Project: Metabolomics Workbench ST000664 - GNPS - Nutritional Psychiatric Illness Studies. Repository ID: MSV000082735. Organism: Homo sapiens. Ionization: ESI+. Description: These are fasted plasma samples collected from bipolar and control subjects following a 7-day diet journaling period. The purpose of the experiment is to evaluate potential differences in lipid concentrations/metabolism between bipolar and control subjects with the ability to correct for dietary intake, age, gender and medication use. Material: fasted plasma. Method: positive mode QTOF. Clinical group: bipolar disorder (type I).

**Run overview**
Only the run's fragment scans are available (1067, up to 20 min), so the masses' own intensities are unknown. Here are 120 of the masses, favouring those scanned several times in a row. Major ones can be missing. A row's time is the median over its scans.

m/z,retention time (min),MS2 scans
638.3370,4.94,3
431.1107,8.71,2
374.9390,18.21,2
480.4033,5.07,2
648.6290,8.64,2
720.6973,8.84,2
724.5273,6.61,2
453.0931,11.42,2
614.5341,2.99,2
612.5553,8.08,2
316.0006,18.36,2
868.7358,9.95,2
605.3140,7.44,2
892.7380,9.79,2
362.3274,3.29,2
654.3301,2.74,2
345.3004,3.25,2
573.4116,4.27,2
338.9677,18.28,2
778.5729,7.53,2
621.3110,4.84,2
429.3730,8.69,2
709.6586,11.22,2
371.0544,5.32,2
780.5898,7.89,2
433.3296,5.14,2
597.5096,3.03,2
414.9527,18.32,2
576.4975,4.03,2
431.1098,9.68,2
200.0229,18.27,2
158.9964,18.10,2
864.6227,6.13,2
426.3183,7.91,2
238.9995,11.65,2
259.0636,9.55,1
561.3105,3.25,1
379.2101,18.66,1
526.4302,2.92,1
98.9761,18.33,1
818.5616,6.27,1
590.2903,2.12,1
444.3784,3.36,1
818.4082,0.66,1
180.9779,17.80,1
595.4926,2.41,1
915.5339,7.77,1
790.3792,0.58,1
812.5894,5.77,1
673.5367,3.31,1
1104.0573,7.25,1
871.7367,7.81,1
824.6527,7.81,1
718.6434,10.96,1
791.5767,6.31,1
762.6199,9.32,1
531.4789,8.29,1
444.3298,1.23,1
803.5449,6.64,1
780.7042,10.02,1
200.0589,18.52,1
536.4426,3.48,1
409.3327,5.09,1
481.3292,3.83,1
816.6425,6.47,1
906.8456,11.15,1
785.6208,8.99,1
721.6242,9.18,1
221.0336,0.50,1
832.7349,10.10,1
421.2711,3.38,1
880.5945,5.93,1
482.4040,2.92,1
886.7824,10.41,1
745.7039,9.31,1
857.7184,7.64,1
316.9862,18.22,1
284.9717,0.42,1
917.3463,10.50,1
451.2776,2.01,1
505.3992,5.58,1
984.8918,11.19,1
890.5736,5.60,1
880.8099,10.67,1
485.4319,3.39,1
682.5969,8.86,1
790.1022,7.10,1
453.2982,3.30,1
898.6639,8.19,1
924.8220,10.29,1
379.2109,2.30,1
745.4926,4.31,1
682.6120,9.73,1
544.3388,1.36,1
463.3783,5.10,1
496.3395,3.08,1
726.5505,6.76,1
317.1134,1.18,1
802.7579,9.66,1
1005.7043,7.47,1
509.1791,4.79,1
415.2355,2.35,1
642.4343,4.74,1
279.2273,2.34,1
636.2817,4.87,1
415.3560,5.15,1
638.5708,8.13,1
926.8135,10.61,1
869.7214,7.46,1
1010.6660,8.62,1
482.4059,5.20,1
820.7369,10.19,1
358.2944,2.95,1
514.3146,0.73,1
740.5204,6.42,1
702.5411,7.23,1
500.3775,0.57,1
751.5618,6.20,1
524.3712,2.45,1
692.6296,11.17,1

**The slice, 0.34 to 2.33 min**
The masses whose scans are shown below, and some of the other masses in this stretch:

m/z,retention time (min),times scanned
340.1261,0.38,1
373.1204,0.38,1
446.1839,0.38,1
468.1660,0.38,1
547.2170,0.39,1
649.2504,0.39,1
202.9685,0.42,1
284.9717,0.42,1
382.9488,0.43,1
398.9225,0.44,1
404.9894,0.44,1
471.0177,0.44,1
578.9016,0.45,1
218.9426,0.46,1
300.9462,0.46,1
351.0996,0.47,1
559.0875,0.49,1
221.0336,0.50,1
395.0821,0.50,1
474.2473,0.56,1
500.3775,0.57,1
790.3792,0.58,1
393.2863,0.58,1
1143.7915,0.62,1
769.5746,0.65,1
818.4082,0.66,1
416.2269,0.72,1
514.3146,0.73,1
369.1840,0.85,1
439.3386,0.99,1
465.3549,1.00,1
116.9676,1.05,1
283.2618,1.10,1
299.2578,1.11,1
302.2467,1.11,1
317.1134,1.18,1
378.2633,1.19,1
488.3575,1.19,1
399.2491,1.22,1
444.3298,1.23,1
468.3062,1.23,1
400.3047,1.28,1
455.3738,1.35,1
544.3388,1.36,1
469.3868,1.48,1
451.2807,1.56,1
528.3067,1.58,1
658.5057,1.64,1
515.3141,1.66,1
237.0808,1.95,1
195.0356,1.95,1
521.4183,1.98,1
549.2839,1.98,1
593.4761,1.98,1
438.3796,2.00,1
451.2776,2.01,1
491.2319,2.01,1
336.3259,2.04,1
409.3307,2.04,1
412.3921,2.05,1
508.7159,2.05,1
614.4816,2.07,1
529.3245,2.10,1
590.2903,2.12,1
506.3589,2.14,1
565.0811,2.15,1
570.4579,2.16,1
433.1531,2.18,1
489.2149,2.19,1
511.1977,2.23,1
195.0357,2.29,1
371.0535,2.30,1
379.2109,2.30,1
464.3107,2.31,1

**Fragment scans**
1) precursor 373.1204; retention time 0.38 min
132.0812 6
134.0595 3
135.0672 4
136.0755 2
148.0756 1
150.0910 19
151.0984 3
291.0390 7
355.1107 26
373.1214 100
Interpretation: Likely Hydroxypioglitazone, CC(O)c1ccc(CCOc2ccc(CC3SC(=O)NC3=O)cc2)nc1 (C19H20N2O4S, [M+H]+). Likely class: Phenol ethers.
Assigned peaks: m/z 132.0812 C9H10N+ | m/z 134.0595 C8H8NO+ | m/z 135.0672 C8H9NO+• | m/z 136.0755 C8H10NO+ (*Cc1ccc(C(C)O)cn1) | m/z 148.0756 C9H10NO+ | m/z 150.0910 C9H12NO+ (*CCc1ccc(C(C)O)cn1) | m/z 151.0984 C9H13NO+• | m/z 355.1107 C19H19N2O3S+ (H2O lost) | m/z 373.1214 C19H21N2O4S+ (precursor)
Chance of each structure for C19H20N2O4S [M+H]+: 82% Hydroxypioglitazone, CC(O)c1ccc(CCOc2ccc(CC3SC(=O)NC3=O)cc2)nc1 | 6% CCc1ccc(C(O)COc2ccc(CC3SC(=O)NC3=O)cc2)nc1 | 12% none of these

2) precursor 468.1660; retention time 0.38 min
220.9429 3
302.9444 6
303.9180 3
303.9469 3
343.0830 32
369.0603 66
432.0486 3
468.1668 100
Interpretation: The ion is C21H27N5NaO4S+. This ion alone may not settle the call.

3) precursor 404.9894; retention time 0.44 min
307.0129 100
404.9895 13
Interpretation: Tentative composition C15H12NaO8P2+.
Assigned peaks: m/z 307.0129 C15H9NaO4P+ (H3PO4 lost) | m/z 404.9895 C15H12NaO8P2+ (precursor)

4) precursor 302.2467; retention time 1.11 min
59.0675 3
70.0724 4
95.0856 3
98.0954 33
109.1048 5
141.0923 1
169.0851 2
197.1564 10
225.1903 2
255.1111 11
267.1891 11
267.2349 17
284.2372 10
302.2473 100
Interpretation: The ion is C20H32NO+.

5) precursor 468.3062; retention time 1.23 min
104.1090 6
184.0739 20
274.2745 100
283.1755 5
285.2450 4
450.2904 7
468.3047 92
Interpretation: Tentative formulas, best first: C22H47NO7P+ 0.26; C24H42N3O6+ 0.09. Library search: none.

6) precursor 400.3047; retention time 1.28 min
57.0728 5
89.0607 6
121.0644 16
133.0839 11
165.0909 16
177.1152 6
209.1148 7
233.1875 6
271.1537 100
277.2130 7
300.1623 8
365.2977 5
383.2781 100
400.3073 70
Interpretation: Tentatively Triton X-45(n=4), CC(C)(C)CC(C)(C)c1ccc(OCCOCCOCCOCCO)cc1 (C22H38O5, [M+NH4]+). Likely class: Benzene and substituted derivatives.
Assigned peaks: m/z 121.0644 C8H9O+ | m/z 165.0909 C10H13O2+ | m/z 271.1537 C14H23O5+ (C8H19N lost) | m/z 383.2781 C22H39O5+ (NH3 lost) | m/z 400.3073 C22H42NO5+ (precursor)
Chance of each structure for C22H38O5 [M+NH4]+: 69% Triton X-45(n=4), CC(C)(C)CC(C)(C)c1ccc(OCCOCCOCCOCCO)cc1 | 3% CCCCCC(C)(C)c1ccc(OCCOCCOCCOCCO)cc1 | 28% none of these

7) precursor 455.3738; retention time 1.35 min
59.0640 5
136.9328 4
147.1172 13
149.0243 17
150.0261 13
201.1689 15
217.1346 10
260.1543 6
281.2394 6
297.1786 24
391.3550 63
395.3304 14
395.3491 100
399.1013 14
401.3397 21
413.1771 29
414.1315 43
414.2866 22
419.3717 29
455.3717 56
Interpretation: Tentative composition C27H51O5+. This ion alone may not settle the call.

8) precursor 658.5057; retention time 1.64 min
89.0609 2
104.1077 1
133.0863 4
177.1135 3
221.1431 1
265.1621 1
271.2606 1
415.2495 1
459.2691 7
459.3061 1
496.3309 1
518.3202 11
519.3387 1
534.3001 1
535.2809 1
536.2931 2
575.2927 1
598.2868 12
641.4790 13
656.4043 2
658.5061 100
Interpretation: Mass differences fit NH3 to 641.4790. Low-mass fragments fit 104.1077 C5H14NO+. Formula: undetermined. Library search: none.

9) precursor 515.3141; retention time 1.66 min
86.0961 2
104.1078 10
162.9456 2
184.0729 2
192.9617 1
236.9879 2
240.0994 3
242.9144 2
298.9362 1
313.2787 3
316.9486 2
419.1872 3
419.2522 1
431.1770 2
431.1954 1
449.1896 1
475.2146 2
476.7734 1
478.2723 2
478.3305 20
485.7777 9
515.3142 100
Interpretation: Low-mass fragments fit 104.1078 C5H14NO+, 86.0961 C5H12N+. Commonly read as 104.1078 (choline), though other structures fit. Formula: undetermined. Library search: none.

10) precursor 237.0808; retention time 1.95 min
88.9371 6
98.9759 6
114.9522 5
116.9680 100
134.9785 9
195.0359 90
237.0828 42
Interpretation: Reads as inorganic or metal-containing ion.

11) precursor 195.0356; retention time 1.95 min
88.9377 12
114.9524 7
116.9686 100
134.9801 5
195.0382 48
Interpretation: Reads as inorganic or metal-containing ion.

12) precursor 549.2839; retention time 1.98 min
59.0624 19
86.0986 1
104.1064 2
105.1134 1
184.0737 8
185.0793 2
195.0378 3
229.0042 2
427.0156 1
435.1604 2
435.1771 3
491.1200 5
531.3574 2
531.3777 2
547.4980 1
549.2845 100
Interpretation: Low-mass fragments fit 105.1134 C3H13N4+, 104.1064 C5H14NO+. Formula: undetermined. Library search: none.

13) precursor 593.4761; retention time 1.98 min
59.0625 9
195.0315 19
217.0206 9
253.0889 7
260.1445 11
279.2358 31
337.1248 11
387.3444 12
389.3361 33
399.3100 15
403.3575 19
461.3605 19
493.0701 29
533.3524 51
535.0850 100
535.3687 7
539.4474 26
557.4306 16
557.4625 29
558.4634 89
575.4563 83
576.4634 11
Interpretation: The ion is C36H65O6+. A better scan would help confirm this.

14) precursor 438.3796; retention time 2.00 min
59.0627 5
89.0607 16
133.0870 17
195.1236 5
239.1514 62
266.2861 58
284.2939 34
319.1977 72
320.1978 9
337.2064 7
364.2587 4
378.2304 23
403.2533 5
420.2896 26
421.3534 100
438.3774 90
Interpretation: The ion is C23H52NO6+. A better scan would help confirm this.

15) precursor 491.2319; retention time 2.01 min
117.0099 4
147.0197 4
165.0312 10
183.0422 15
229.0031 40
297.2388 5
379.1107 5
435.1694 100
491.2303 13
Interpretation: Tentative composition C23H41O7P2+. Likely class: Benzene and substituted derivatives.
Assigned peaks: m/z 147.0197 C5H8O3P+ | m/z 165.0312 C5H10O4P+ | m/z 229.0031 C5H11O6P2+ | m/z 435.1694 C19H33O7P2+ (C4H8 lost) | m/z 491.2303 C23H41O7P2+ (precursor)

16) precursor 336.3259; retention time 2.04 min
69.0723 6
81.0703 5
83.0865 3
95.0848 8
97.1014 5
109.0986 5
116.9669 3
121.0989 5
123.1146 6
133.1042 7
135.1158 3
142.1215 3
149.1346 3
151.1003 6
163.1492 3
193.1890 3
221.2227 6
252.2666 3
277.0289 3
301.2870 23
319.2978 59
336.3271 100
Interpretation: Tentative composition C22H42NO+. A better scan would help confirm this.
Assigned peaks: m/z 81.0703 C6H9+ | m/z 83.0865 C6H11+ | m/z 95.0848 C7H11+ | m/z 97.1014 C7H13+ | m/z 163.1492 C12H19+ (C10H23NO lost) | m/z 319.2978 C22H39O+ (NH3 lost) | m/z 336.3271 C22H42NO+ (precursor)

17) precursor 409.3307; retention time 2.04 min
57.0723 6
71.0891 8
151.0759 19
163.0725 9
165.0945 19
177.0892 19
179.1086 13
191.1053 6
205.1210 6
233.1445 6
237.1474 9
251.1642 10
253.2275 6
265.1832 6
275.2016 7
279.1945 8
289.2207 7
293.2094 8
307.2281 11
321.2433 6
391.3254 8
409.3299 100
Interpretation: Tentative composition C25H45O4+. A better scan would help confirm this.

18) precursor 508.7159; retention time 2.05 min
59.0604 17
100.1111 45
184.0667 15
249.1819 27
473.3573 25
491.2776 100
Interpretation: Low-mass fragments fit 100.1111 C6H14N+, 59.0604 C2H7N2+. Formula: undetermined. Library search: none.

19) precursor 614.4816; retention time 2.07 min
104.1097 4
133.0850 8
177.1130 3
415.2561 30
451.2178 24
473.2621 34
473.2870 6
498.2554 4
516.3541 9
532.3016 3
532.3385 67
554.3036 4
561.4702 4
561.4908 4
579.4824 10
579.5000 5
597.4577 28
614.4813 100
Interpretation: Tentative composition C31H68NO10+. A better scan would help confirm this.

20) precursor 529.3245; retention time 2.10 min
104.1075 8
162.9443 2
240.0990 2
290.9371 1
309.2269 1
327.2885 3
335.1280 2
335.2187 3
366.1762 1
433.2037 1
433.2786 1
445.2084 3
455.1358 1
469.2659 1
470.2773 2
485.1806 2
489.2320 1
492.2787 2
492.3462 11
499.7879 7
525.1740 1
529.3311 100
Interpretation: Low-mass fragments fit 104.1075 C5H14NO+. Commonly read as 104.1075 (choline), though other structures fit. Formula: undetermined. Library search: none.

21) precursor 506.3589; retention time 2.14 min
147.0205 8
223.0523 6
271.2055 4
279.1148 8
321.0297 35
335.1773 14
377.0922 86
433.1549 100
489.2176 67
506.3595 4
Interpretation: Tentative composition C26H53NO6P+. Much of the strong signal is not assigned to this ion.

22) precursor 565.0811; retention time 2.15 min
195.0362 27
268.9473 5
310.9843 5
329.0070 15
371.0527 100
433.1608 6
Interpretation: Tentative formulas, best first: C16H27N2O16P2+ 0.29. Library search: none.

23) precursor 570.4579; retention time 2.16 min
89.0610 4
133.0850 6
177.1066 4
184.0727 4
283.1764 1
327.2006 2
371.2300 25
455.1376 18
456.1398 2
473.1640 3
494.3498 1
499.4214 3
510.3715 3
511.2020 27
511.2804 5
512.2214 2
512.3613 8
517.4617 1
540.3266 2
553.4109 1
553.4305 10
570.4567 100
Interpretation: The ion is C29H64NO9+. A better scan would help confirm this.

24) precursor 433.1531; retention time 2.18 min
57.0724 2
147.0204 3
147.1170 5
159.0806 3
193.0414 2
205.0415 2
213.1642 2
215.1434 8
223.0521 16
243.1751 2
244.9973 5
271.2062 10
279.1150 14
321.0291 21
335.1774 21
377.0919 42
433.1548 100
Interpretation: Mass differences fit C4H8 to 377.0919, H3PO4 to 335.1774. Low-mass fragments fit 147.1170 C11H15+. Formula: undetermined. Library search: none.

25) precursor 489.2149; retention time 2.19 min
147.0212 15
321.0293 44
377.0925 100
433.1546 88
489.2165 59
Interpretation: Tentative composition C23H39O7P2+. This ion alone may not settle the call.
Assigned peaks: m/z 147.0212 C5H8O3P+ | m/z 321.0293 C11H15O7P2+ (C12H24 lost) | m/z 377.0925 C15H23O7P2+ (C8H16 lost) | m/z 433.1546 C19H31O7P2+ (C4H8 lost) | m/z 489.2165 C23H39O7P2+ (precursor)

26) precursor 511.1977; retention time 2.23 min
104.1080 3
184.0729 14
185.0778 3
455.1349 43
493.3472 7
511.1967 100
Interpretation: Mass differences fit C4H8 to 455.1349. Low-mass fragments fit 104.1080 C5H14NO+. Formula: undetermined. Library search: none.

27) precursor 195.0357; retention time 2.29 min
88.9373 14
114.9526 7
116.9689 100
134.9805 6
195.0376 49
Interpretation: Reads as inorganic or metal-containing ion.

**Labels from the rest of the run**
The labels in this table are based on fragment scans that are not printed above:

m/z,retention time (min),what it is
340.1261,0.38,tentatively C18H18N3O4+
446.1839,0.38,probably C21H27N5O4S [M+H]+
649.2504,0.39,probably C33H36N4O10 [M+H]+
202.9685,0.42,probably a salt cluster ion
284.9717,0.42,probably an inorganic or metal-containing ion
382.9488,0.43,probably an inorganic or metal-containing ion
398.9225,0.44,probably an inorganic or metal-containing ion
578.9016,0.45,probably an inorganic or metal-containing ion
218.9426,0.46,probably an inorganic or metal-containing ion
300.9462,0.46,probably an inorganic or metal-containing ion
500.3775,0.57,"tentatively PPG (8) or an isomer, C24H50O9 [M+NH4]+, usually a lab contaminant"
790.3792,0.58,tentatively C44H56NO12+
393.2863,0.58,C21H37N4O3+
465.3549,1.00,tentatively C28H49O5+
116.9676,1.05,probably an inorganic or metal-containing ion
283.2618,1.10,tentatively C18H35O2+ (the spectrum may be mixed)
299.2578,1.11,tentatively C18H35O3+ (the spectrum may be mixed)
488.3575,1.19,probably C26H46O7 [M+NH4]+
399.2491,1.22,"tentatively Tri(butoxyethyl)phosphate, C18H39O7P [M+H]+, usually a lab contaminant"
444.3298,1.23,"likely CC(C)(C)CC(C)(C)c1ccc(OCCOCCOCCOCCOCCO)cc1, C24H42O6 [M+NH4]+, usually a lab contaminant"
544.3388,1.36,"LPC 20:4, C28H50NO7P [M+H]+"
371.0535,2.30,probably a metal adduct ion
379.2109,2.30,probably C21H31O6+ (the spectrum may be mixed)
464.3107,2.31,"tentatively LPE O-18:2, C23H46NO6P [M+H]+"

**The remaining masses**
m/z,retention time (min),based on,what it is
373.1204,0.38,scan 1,"likely Hydroxypioglitazone, C19H20N2O4S [M+H]+"
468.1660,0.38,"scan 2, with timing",probably [M+Na]+ of the molecule that gives 446.1839 (C21H27N5O4S)
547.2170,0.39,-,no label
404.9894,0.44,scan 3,tentatively C15H12NaO8P2+
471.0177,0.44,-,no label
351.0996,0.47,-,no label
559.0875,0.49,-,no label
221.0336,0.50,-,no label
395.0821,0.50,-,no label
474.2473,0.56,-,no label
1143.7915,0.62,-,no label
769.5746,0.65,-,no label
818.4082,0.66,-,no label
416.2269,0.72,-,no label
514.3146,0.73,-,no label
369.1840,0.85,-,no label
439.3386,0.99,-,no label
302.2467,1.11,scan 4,probably C20H32NO+
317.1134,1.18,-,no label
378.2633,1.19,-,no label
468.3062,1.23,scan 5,no label
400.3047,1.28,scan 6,"tentatively Triton X-45(n=4), C22H38O5 [M+NH4]+, usually a lab contaminant"
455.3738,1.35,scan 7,tentatively C27H51O5+
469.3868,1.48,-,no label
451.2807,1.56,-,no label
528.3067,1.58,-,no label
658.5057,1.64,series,"likely a PEG-type polymer or detergent, in a series with steps of C2H4O"
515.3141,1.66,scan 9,no label
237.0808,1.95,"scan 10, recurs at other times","probably an inorganic or metal-containing ion (perhaps background, or a peak's tail)"
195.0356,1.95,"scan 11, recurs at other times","probably an inorganic or metal-containing ion (perhaps background, or a peak's tail)"
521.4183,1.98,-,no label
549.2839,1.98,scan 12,no label
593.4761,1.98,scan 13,probably C36H65O6+
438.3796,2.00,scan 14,"probably C23H52NO6+, in a PEG-type series, so probably a contaminant"
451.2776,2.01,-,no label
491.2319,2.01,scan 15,tentatively C23H41O7P2+
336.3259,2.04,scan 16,tentatively C22H42NO+
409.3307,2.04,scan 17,tentatively C25H45O4+
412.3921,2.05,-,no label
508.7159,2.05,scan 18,no label
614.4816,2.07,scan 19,"tentatively C31H68NO10+, in a PEG-type series, so probably a contaminant"
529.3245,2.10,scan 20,no label
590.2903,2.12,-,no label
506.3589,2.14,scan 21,tentatively C26H53NO6P+ (the spectrum may be mixed)
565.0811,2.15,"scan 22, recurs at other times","no label (perhaps background, or a peak's tail)"
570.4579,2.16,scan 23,"probably C29H64NO9+, in a PEG-type series, so probably a contaminant"
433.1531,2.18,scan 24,no label
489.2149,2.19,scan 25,tentatively C23H39O7P2+
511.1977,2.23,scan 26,no label
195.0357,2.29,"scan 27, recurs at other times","probably an inorganic or metal-containing ion (perhaps background, or a peak's tail)"

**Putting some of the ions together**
- At 0.38 min, 2 masses probably come from one molecule, C21H27N5O4S: 446.1839 [M+H]+ and 468.1660 [M+Na]+.